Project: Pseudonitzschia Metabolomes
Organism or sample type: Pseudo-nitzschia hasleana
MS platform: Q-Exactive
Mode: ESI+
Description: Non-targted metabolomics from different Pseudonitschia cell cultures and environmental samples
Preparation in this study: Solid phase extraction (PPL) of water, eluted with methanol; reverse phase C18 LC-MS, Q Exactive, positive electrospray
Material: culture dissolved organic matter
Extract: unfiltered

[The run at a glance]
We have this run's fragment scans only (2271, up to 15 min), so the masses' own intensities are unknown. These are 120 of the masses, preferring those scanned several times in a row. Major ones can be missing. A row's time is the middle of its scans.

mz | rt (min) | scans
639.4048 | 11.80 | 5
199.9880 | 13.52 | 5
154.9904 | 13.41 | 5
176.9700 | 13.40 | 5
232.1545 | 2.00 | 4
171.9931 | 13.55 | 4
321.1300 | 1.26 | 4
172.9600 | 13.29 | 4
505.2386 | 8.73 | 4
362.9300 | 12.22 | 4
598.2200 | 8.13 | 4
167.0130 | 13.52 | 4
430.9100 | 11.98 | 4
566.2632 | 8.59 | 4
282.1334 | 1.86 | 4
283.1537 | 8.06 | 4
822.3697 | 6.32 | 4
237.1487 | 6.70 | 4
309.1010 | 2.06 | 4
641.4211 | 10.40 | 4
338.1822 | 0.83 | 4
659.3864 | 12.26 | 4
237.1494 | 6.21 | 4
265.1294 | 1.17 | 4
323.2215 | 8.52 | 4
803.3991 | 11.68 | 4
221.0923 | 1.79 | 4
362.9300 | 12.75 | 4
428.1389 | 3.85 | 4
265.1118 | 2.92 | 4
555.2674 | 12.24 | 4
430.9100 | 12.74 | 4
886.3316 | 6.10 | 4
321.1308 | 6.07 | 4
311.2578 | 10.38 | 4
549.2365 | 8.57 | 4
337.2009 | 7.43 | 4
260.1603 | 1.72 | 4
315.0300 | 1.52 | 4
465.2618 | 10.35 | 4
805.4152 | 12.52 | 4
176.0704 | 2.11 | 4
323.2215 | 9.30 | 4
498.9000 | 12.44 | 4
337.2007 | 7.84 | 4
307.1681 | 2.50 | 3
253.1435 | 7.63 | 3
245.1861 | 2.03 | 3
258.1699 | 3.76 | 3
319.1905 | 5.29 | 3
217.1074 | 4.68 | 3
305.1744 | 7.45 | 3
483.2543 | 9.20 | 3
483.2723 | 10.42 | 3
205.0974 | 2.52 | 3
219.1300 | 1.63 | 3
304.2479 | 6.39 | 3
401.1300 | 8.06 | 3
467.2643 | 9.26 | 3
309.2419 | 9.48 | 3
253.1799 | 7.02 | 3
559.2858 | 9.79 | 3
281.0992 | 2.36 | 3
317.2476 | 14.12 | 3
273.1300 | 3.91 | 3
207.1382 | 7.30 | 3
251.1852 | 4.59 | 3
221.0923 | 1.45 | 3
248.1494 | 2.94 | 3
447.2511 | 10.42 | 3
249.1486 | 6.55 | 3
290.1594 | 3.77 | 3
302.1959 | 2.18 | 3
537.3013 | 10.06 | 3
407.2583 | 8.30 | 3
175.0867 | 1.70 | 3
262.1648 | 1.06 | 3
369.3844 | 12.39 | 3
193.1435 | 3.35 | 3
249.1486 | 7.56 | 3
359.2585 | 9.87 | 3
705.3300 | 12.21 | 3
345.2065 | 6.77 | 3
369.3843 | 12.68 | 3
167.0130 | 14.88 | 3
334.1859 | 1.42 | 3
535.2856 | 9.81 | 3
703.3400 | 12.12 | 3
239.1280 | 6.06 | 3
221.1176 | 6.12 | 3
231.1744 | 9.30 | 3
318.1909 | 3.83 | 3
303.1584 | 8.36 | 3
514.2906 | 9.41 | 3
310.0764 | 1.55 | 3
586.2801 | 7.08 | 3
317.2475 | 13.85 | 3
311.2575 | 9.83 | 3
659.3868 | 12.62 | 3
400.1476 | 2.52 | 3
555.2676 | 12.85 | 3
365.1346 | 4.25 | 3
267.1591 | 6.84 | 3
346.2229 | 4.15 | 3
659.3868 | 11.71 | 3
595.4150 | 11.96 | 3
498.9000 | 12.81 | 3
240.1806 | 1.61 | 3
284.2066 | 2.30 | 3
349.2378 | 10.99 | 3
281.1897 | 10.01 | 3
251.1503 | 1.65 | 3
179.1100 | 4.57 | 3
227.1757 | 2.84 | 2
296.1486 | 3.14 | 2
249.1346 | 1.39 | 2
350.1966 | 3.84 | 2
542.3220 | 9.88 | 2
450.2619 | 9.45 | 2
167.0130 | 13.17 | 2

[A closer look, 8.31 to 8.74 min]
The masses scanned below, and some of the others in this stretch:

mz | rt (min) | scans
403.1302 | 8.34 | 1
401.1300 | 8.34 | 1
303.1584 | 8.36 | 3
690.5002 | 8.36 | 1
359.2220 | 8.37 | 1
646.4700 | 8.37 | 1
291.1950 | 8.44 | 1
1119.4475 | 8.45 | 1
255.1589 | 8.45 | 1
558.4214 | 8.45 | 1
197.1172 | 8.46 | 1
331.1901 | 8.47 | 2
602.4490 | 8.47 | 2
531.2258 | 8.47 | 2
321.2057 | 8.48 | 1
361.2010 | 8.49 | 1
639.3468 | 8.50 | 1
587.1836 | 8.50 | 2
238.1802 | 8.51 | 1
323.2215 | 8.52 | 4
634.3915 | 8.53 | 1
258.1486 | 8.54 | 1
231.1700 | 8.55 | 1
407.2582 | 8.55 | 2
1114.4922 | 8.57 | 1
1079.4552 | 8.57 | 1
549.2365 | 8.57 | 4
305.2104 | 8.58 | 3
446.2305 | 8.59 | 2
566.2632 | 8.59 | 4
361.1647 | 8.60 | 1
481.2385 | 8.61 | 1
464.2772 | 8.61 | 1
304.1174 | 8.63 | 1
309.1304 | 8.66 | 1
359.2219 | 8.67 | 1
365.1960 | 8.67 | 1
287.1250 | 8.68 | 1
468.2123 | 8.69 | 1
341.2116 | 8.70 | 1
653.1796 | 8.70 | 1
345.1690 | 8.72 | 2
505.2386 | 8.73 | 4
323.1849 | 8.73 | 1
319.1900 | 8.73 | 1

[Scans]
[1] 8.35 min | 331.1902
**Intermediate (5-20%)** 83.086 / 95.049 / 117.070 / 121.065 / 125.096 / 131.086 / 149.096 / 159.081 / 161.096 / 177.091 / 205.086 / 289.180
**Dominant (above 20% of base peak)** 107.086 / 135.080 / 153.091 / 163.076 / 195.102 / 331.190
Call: Ion formula C20H27O4+; adduct and structure open. (p = 1.00).
Peak formulas, by exact mass: 331.190 = C20H27O4+ precursor; 289.180 = C18H25O3+; 205.086 = C12H13O3+; 195.102 = C11H15O3+; 177.091 = C11H13O2+; 163.076 = C10H11O2+; 161.096 = C11H13O+; 159.081 = C11H11O+; 153.091 = C9H13O2+; 149.096 = C10H13O+; 135.080 = C9H11O+; 131.086 = C10H11+; 125.096 = C8H13O+; 121.065 = C8H9O+; 117.070 = C9H9+; 107.086 = C8H11+; 95.049 = C6H7O+; 83.086 = C6H11+

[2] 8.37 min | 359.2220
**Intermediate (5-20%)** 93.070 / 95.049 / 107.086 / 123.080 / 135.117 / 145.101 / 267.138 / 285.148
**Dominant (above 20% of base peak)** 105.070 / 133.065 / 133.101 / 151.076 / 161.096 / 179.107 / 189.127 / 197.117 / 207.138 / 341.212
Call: Ion formula C22H31O4+; adduct and structure open. (p = 1.00).
Peak formulas, by exact mass: 341.212 = C22H29O3+; 285.148 = C18H21O3+; 207.138 = C13H19O2+; 197.117 = C11H17O3+; 189.127 = C13H17O+; 179.107 = C11H15O2+; 161.096 = C11H13O+; 151.076 = C9H11O2+; 145.101 = C11H13+; 135.117 = C10H15+; 133.101 = C10H13+; 133.065 = C9H9O+; 123.080 = C8H11O+; 107.086 = C8H11+; 105.070 = C8H9+; 95.049 = C6H7O+; 93.070 = C7H9+

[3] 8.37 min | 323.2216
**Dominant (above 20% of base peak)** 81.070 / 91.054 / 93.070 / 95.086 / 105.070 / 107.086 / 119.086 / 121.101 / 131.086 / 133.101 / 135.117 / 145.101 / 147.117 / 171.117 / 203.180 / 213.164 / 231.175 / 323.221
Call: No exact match. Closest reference: Dihydrotestosterone, CC12CCC3C(CCC4CC(=O)CCC43C)C1CCC2O ([M+H]+ 291.2319), shifted by +31.9898 (+O2). Formula C19H30O4, [M+H]+. The formula is firmer than the structure.
Peak formulas, by exact mass: 323.221 = C19H31O4+ precursor; 213.164 = C16H21+; 203.180 = C15H23+; 171.117 = C13H15+; 147.117 = C11H15+; 145.101 = C11H13+; 135.117 = C10H15+; 133.101 = C10H13+; 131.086 = C10H11+; 121.101 = C9H13+; 119.086 = C9H11+; 107.086 = C8H11+; 105.070 = C8H9+; 95.086 = C7H11+; 93.070 = C7H9+; 91.054 = C7H7+; 81.070 = C6H9+

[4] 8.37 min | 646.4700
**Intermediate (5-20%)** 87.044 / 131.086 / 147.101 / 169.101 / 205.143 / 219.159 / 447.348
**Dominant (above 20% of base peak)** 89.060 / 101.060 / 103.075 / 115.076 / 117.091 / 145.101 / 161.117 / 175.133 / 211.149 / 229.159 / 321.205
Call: Fragments with one fitting formula: 169.101 C13H13+, 161.117 C8H17O3+, 147.101 C7H15O3+, 145.101 C11H13+, 131.086 C10H11+, 117.091 C6H13O2+, 115.076 C6H11O2+, 103.075 C5H11O2+, 101.060 C5H9O2+, 89.060 C4H9O2+, 87.044 C4H7O2+. Tentative formulas, best first: C38H64NO7+, score 0.22. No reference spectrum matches.

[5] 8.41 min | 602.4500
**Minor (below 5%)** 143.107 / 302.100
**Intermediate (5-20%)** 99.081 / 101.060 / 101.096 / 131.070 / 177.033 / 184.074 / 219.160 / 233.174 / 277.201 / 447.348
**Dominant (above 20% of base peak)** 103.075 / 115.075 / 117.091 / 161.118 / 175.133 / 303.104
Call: Likely formula C29H60O11 ([M+NH4]+, ion C29H64NO11+). (p = 0.97).
Peak formulas, by exact mass: 277.201 = C14H29O5+; 233.174 = C12H25O4+; 219.160 = C11H23O4+; 175.133 = C9H19O3+; 161.118 = C8H17O3+; 143.107 = C8H15O2+; 131.070 = C6H11O3+; 117.091 = C6H13O2+; 115.075 = C6H11O2+; 103.075 = C5H11O2+; 101.096 = C6H13O+; 101.060 = C5H9O2+; 99.081 = C6H11O+

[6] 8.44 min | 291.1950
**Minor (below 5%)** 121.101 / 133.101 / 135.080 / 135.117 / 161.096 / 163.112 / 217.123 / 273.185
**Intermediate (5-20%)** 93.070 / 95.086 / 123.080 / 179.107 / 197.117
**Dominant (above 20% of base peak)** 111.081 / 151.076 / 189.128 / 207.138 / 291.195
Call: Ion formula C18H27O3+; adduct and structure open. (p = 0.99).
Peak formulas, by exact mass: 291.195 = C18H27O3+ precursor; 273.185 = C18H25O2+; 217.123 = C14H17O2+; 207.138 = C13H19O2+; 197.117 = C11H17O3+; 189.128 = C13H17O+; 179.107 = C11H15O2+; 163.112 = C11H15O+; 151.076 = C9H11O2+; 123.080 = C8H11O+; 111.081 = C7H11O+; 95.086 = C7H11+; 93.070 = C7H9+

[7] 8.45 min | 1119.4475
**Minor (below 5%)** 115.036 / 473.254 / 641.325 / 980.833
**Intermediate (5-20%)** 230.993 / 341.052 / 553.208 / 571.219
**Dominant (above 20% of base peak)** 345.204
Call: A weak lead: SQMG 16:4, C25H40O11S, [2M+Na]+. This ion alone may not settle the call. (p = 0.52).
Peak formulas, by exact mass: 345.204 = C19H30NaO4+

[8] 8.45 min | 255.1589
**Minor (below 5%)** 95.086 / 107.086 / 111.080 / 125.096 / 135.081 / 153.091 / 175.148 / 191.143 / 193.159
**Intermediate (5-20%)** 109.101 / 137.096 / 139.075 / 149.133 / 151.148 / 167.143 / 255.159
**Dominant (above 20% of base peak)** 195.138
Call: Ion formula C14H23O4+; adduct and structure open. (p = 0.99).
Peak formulas, by exact mass: 255.159 = C14H23O4+ precursor; 195.138 = C12H19O2+; 167.143 = C11H19O+; 151.148 = C11H19+; 149.133 = C11H17+; 139.075 = C8H11O2+; 137.096 = C9H13O+; 109.101 = C8H13+; 95.086 = C7H11+

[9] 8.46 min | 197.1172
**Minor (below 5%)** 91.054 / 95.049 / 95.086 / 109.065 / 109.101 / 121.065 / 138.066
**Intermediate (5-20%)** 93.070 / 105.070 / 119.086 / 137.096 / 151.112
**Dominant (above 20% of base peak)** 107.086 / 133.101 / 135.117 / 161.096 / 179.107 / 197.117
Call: Neutral formula C11H16O3 ([M+H]+); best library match Loliolide, SMILES CC1(C)CC(O)CC2(C)OC(=O)C=C12. Compound class: Organoheterocyclic compounds / Benzofurans.
Peak formulas, by exact mass: 197.117 = C11H17O3+ precursor; 179.107 = C11H15O2+; 161.096 = C11H13O+; 151.112 = C10H15O+; 137.096 = C9H13O+; 135.117 = C10H15+; 133.101 = C10H13+; 121.065 = C8H9O+; 119.086 = C9H11+; 109.101 = C8H13+; 109.065 = C7H9O+; 107.086 = C8H11+; 105.070 = C8H9+; 95.086 = C7H11+; 95.049 = C6H7O+; 93.070 = C7H9+; 91.054 = C7H7+

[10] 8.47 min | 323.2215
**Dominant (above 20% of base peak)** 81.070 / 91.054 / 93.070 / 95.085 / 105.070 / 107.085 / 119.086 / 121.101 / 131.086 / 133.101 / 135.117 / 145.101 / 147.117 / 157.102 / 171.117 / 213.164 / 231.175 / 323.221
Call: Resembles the [M+H]+ spectrum of Normethandrone (CC1(O)CCC2C3CCC4=CC(=O)CCC4C3CCC21C, m/z 289.2162); the precursor differs by +H2O2. So [M+H]+ of C19H30O4. Likely change: two hydroxyls across a double bond. Treat the relationship as a lead only.
Peak formulas, by exact mass: 323.221 = C19H31O4+ precursor; 231.175 = C16H23O+; 213.164 = C16H21+; 171.117 = C13H15+; 157.102 = C12H13+; 147.117 = C11H15+; 145.101 = C11H13+; 135.117 = C10H15+; 133.101 = C10H13+; 131.086 = C10H11+; 121.101 = C9H13+; 119.086 = C9H11+; 107.085 = C8H11+; 105.070 = C8H9+; 95.085 = C7H11+; 93.070 = C7H9+; 91.054 = C7H7+; 81.070 = C6H9+

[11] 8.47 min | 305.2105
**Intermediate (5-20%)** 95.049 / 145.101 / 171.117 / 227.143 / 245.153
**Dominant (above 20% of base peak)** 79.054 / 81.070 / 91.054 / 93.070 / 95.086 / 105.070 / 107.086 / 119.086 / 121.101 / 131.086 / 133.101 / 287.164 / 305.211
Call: Comes out with scan 3, and the two masses fit one molecule, C19H30O4, as [M+H]+ there and [M+H-H2O]+ here. So this ion is probably C19H29O3+.
Peak formulas, by exact mass: 305.211 = C19H29O3+ precursor; 245.153 = C16H21O2+; 227.143 = C16H19O+; 171.117 = C13H15+; 145.101 = C11H13+; 133.101 = C10H13+; 131.086 = C10H11+; 121.101 = C9H13+; 119.086 = C9H11+; 107.086 = C8H11+; 105.070 = C8H9+; 95.086 = C7H11+; 95.049 = C6H7O+; 93.070 = C7H9+; 91.054 = C7H7+; 81.070 = C6H9+; 79.054 = C6H7+

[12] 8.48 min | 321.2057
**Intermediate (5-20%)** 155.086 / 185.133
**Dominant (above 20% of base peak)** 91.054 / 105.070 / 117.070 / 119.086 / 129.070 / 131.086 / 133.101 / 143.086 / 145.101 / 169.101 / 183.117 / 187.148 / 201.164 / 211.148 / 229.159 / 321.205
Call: Likely formula C19H28O4 ([M+H]+, ion C19H29O4+). (p = 0.80).
Peak formulas, by exact mass: 321.205 = C19H29O4+ precursor; 229.159 = C16H21O+; 211.148 = C16H19+; 201.164 = C15H21+; 187.148 = C14H19+; 185.133 = C14H17+; 169.101 = C13H13+; 155.086 = C12H11+; 145.101 = C11H13+; 143.086 = C11H11+; 133.101 = C10H13+; 131.086 = C10H11+; 129.070 = C10H9+; 119.086 = C9H11+; 117.070 = C9H9+; 105.070 = C8H9+; 91.054 = C7H7+

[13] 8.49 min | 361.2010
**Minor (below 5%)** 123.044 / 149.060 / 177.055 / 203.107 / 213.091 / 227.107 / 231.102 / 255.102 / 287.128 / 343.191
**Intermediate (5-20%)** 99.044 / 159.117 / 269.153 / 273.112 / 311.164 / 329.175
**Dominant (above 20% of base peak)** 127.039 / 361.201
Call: Ion formula C21H29O5+; adduct and structure open. (p = 0.98).
Peak formulas, by exact mass: 361.201 = C21H29O5+ precursor; 329.175 = C20H25O4+; 311.164 = C20H23O3+; 273.112 = C16H17O4+; 269.153 = C18H21O2+; 159.117 = C12H15+; 149.060 = C9H9O2+; 127.039 = C6H7O3+; 99.044 = C5H7O2+

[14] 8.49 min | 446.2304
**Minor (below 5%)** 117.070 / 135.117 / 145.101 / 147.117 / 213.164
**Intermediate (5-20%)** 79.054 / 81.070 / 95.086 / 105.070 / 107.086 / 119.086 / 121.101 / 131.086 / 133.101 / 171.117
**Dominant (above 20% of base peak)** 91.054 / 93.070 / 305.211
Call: Fragments are those of a lysophosphatidylethanolamine. Mass fits LPE 16:4, C21H36NO7P, as [M+H]+. The chain is known only by its carbons and double bonds.
Peak formulas, by exact mass: 305.211 = C19H29O3+; 213.164 = C16H21+; 171.117 = C13H15+; 147.117 = C11H15+; 145.101 = C11H13+; 135.117 = C10H15+; 133.101 = C10H13+; 131.086 = C10H11+; 121.101 = C9H13+; 119.086 = C9H11+; 107.086 = C8H11+; 105.070 = C8H9+; 95.086 = C7H11+; 93.070 = C7H9+; 91.054 = C7H7+; 81.070 = C6H9+; 79.054 = C6H7+

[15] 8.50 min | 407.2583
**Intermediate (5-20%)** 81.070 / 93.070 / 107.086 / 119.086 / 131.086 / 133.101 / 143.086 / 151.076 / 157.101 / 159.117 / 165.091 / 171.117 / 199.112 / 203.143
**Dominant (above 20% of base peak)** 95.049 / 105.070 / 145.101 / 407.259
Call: Tentative composition C27H35O3+. (p = 0.84).
Peak formulas, by exact mass: 407.259 = C27H35O3+ precursor; 203.143 = C14H19O+; 199.112 = C14H15O+; 171.117 = C13H15+; 165.091 = C10H13O2+; 159.117 = C12H15+; 157.101 = C12H13+; 151.076 = C9H11O2+; 145.101 = C11H13+; 143.086 = C11H11+; 133.101 = C10H13+; 131.086 = C10H11+; 119.086 = C9H11+; 107.086 = C8H11+; 105.070 = C8H9+; 95.049 = C6H7O+; 93.070 = C7H9+; 81.070 = C6H9+

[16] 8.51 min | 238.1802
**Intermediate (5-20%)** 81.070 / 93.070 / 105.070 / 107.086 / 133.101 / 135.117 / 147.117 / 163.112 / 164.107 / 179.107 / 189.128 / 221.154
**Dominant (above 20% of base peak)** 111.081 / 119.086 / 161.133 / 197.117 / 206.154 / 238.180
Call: Ion formula C14H24NO2+; adduct and structure open. (p = 0.95).
Peak formulas, by exact mass: 238.180 = C14H24NO2+ precursor; 221.154 = C14H21O2+; 206.154 = C13H20NO+; 189.128 = C13H17O+; 179.107 = C11H15O2+; 164.107 = C10H14NO+; 163.112 = C11H15O+; 161.133 = C12H17+; 147.117 = C11H15+; 135.117 = C10H15+; 133.101 = C10H13+; 119.086 = C9H11+; 111.081 = C7H11O+; 107.086 = C8H11+; 105.070 = C8H9+; 93.070 = C7H9+; 81.070 = C6H9+

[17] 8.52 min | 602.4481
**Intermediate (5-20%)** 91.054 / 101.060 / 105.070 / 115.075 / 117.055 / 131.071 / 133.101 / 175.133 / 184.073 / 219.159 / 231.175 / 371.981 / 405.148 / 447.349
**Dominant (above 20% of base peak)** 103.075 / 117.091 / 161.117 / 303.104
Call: Likely formula C29H60O11 ([M+NH4]+, ion C29H64NO11+). (p = 0.91).
Peak formulas, by exact mass: 231.175 = C16H23O+; 219.159 = C11H23O4+; 175.133 = C9H19O3+; 161.117 = C8H17O3+; 133.101 = C10H13+; 131.071 = C6H11O3+; 117.091 = C6H13O2+; 117.055 = C5H9O3+; 115.075 = C6H11O2+; 105.070 = C8H9+; 103.075 = C5H11O2+; 101.060 = C5H9O2+; 91.054 = C7H7+

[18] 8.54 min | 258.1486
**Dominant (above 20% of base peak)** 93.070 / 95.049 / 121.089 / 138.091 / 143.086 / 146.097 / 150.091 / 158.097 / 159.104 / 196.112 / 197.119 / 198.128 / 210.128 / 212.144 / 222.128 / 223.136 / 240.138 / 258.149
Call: Ion formula C16H20NO2+; adduct and structure open. (p = 0.99).
Peak formulas, by exact mass: 258.149 = C16H20NO2+ precursor; 240.138 = C16H18NO+; 223.136 = C16H17N+•; 222.128 = C16H16N+; 212.144 = C15H18N+; 210.128 = C15H16N+; 198.128 = C14H16N+; 196.112 = C14H14N+; 159.104 = C11H13N+•; 158.097 = C11H12N+; 150.091 = C9H12NO+; 146.097 = C10H12N+; 143.086 = C11H11+; 138.091 = C8H12NO+; 121.089 = C8H11N+•; 95.049 = C6H7O+; 93.070 = C7H9+

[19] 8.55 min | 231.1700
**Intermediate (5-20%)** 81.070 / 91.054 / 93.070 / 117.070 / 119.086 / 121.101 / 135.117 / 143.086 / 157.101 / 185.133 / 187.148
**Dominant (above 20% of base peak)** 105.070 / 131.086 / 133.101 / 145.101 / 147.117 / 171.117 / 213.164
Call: Fragments with one fitting formula: 135.117 C10H15+, 81.070 C6H9+. Formula: undetermined. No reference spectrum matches.

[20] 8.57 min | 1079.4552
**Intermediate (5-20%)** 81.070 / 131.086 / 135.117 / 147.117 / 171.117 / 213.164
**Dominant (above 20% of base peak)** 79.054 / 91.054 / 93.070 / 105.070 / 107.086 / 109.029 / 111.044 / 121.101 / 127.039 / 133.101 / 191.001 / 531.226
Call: Fragments with one fitting formula: 171.117 C13H15+, 147.117 C11H15+, 135.117 C10H15+, 133.101 C10H13+, 131.086 C10H11+, 127.039 C6H7O3+, 121.101 C9H13+, 111.044 C6H7O2+, 109.029 C6H5O2+, 107.086 C8H11+, 105.070 C8H9+, 93.070 C7H9+, 91.054 C7H7+, 81.070 C6H9+, 79.054 C6H7+. Formula: undetermined. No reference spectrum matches.

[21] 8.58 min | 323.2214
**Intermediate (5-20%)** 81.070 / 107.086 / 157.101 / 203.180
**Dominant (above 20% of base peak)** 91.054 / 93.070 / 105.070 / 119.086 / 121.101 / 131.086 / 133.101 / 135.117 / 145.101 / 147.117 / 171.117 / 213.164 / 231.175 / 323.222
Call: Ion formula C19H31O4+; adduct and structure open. (p = 1.00).
Peak formulas, by exact mass: 323.222 = C19H31O4+ precursor; 231.175 = C16H23O+; 213.164 = C16H21+; 203.180 = C15H23+; 171.117 = C13H15+; 157.101 = C12H13+; 147.117 = C11H15+; 145.101 = C11H13+; 135.117 = C10H15+; 133.101 = C10H13+; 131.086 = C10H11+; 121.101 = C9H13+; 119.086 = C9H11+; 107.086 = C8H11+; 105.070 = C8H9+; 93.070 = C7H9+; 91.054 = C7H7+; 81.070 = C6H9+

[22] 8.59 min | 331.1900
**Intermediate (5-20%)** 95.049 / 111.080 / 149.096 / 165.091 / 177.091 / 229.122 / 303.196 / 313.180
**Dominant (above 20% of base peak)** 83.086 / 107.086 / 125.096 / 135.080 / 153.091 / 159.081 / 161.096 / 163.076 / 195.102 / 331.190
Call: Ion formula C20H27O4+; adduct and structure open. (p = 1.00).
Peak formulas, by exact mass: 331.190 = C20H27O4+ precursor; 313.180 = C20H25O3+; 303.196 = C19H27O3+; 195.102 = C11H15O3+; 177.091 = C11H13O2+; 165.091 = C10H13O2+; 163.076 = C10H11O2+; 161.096 = C11H13O+; 159.081 = C11H11O+; 153.091 = C9H13O2+; 149.096 = C10H13O+; 135.080 = C9H11O+; 125.096 = C8H13O+; 111.080 = C7H11O+; 107.086 = C8H11+; 95.049 = C6H7O+; 83.086 = C6H11+

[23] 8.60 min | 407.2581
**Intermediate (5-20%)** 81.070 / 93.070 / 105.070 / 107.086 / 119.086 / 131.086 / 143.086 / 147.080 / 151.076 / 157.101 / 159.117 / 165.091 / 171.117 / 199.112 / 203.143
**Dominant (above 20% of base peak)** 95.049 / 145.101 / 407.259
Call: Tentative composition C27H35O3+. (p = 0.84).
Peak formulas, by exact mass: 407.259 = C27H35O3+ precursor; 203.143 = C14H19O+; 199.112 = C14H15O+; 171.117 = C13H15+; 165.091 = C10H13O2+; 159.117 = C12H15+; 157.101 = C12H13+; 151.076 = C9H11O2+; 147.080 = C10H11O+; 145.101 = C11H13+; 143.086 = C11H11+; 131.086 = C10H11+; 119.086 = C9H11+; 107.086 = C8H11+; 105.070 = C8H9+; 95.049 = C6H7O+; 93.070 = C7H9+; 81.070 = C6H9+

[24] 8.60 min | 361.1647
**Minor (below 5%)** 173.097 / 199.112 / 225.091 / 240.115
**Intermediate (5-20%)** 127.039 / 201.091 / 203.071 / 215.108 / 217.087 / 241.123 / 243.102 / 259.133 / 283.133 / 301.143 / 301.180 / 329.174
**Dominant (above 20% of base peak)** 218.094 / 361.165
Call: Likely formula C20H24O6 ([M+H]+, ion C20H25O6+). (p = 0.75).
Peak formulas, by exact mass: 361.165 = C20H25O6+ precursor; 301.143 = C18H21O4+; 283.133 = C18H19O3+; 259.133 = C16H19O3+; 243.102 = C15H15O3+; 241.123 = C16H17O2+; 240.115 = C16H16O2+•; 225.091 = C15H13O2+; 218.094 = C13H14O3+•; 217.087 = C13H13O3+; 215.108 = C14H15O2+; 203.071 = C12H11O3+; 201.091 = C13H13O2+; 199.112 = C14H15O+; 173.097 = C12H13O+; 127.039 = C6H7O3+

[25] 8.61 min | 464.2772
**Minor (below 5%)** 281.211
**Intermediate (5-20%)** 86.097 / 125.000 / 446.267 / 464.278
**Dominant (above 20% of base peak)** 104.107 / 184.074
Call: Lipid: LPC 14:2 (C22H42NO7P, [M+H]+).
Peak formulas, by exact mass: 464.278 = C22H43NO7P+ precursor; 446.267 = C22H41NO6P+; 184.074 = C5H15NO4P+; 125.000 = C2H6O4P+; 104.107 = C5H14NO+; 86.097 = C5H12N+

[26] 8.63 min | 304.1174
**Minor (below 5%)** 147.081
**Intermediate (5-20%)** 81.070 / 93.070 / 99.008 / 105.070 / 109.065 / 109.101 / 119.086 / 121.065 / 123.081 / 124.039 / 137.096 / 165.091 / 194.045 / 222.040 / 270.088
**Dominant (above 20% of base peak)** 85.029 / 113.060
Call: Tentative formulas, best first: C16H18NO5+, score 0.53. The first would be C16H17NO5 as [M+H]+. Under C16H18NO5+: fragments: 222.040 C10H8NO5+, 194.045 C9H8NO4+, 165.091 C10H13O2+, 147.081 C10H11O+, 137.096 C9H13O+, 124.039 C6H6NO2+, 123.081 C8H11O+, 121.065 C8H9O+, 119.086 C9H11+, 113.060 C6H9O2+, 109.101 C8H13+, 109.065 C7H9O+, 105.070 C8H9+, 99.008 C4H3O3+, 93.070 C7H9+, 85.029 C4H5O2+, 81.070 C6H9+. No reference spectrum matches.

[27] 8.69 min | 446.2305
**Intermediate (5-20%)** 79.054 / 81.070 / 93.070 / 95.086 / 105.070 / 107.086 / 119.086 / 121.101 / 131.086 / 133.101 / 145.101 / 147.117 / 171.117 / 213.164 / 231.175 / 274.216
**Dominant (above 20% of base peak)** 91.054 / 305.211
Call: LPE 16:4, C21H36NO7P, [M+H]+; lysophosphatidylethanolamine by its class-specific fragments.
Peak formulas, by exact mass: 305.211 = C19H29O3+; 274.216 = C18H28NO+; 231.175 = C16H23O+; 213.164 = C16H21+; 171.117 = C13H15+; 147.117 = C11H15+; 145.101 = C11H13+; 133.101 = C10H13+; 131.086 = C10H11+; 121.101 = C9H13+; 119.086 = C9H11+; 107.086 = C8H11+; 105.070 = C8H9+; 95.086 = C7H11+; 93.070 = C7H9+; 91.054 = C7H7+; 81.070 = C6H9+; 79.054 = C6H7+

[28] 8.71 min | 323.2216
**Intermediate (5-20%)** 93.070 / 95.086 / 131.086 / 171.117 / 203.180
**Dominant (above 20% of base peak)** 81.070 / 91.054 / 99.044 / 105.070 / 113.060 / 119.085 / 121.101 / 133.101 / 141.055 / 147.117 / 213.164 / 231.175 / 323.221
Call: Ion formula C19H31O4+; adduct and structure open. (p = 0.98).
Peak formulas, by exact mass: 323.221 = C19H31O4+ precursor; 231.175 = C16H23O+; 213.164 = C16H21+; 203.180 = C15H23+; 171.117 = C13H15+; 147.117 = C11H15+; 141.055 = C7H9O3+; 133.101 = C10H13+; 131.086 = C10H11+; 121.101 = C9H13+; 119.085 = C9H11+; 113.060 = C6H9O2+; 105.070 = C8H9+; 99.044 = C5H7O2+; 95.086 = C7H11+; 93.070 = C7H9+; 91.054 = C7H7+; 81.070 = C6H9+

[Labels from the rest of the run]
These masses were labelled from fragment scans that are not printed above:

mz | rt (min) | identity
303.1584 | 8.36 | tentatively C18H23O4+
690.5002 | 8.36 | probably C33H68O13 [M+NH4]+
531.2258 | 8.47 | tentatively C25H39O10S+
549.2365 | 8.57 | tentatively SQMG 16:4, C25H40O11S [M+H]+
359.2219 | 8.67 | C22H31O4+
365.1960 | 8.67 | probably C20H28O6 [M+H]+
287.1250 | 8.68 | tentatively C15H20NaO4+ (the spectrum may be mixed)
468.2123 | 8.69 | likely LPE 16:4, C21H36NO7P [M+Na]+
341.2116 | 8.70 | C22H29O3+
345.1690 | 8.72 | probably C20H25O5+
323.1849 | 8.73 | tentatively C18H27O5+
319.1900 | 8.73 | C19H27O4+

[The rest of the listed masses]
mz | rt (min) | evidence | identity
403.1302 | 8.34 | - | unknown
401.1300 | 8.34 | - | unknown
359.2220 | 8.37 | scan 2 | C22H31O4+
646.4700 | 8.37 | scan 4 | unknown
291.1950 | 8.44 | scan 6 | C18H27O3+
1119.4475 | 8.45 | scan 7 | tentatively SQMG 16:4, C25H40O11S [2M+Na]+
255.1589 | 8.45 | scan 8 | C14H23O4+
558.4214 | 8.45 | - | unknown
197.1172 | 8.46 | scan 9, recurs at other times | putatively Loliolide, C11H16O3 [M+H]+ (perhaps background, or a peak's tail)
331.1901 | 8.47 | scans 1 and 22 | C20H27O4+
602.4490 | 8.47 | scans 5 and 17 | probably C29H60O11 [M+NH4]+
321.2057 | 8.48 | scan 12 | probably C19H28O4 [M+H]+
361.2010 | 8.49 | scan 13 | C21H29O5+
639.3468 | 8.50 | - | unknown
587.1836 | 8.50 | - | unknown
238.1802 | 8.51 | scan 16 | C14H24NO2+
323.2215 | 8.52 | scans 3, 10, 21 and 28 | probably C19H30O4 [M+H]+
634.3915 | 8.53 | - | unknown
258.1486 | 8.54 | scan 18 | C16H20NO2+
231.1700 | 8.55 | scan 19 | unknown
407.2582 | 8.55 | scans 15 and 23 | tentatively C27H35O3+
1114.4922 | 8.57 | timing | probably [2M+NH4]+ of the molecule that gives 549.2365 (tentatively SQMG 16:4)
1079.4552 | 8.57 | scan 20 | unknown
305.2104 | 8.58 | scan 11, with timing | probably [M+H-H2O]+ of the molecule that gives 323.2215 (C19H30O4)
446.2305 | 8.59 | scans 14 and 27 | LPE 16:4, C21H36NO7P [M+H]+
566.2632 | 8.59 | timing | probably [M+NH4]+ of the molecule that gives 549.2365 (tentatively SQMG 16:4)
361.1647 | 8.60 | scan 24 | probably C20H24O6 [M+H]+
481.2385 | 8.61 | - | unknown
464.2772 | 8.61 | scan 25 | LPC 14:2, C22H42NO7P [M+H]+
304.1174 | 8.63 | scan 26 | unknown
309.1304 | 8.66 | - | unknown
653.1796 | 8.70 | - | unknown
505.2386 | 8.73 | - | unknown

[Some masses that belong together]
- At 8.52 min, 2 masses probably come from one molecule, C19H30O4: 323.2215 [M+H]+ and 305.2104 [M+H-H2O]+.
- At 8.57 min, 3 masses probably come from one molecule, tentatively SQMG 16:4 (C25H40O11S): 549.2365 [M+H]+, 566.2632 [M+NH4]+ and 1114.4922 [2M+NH4]+.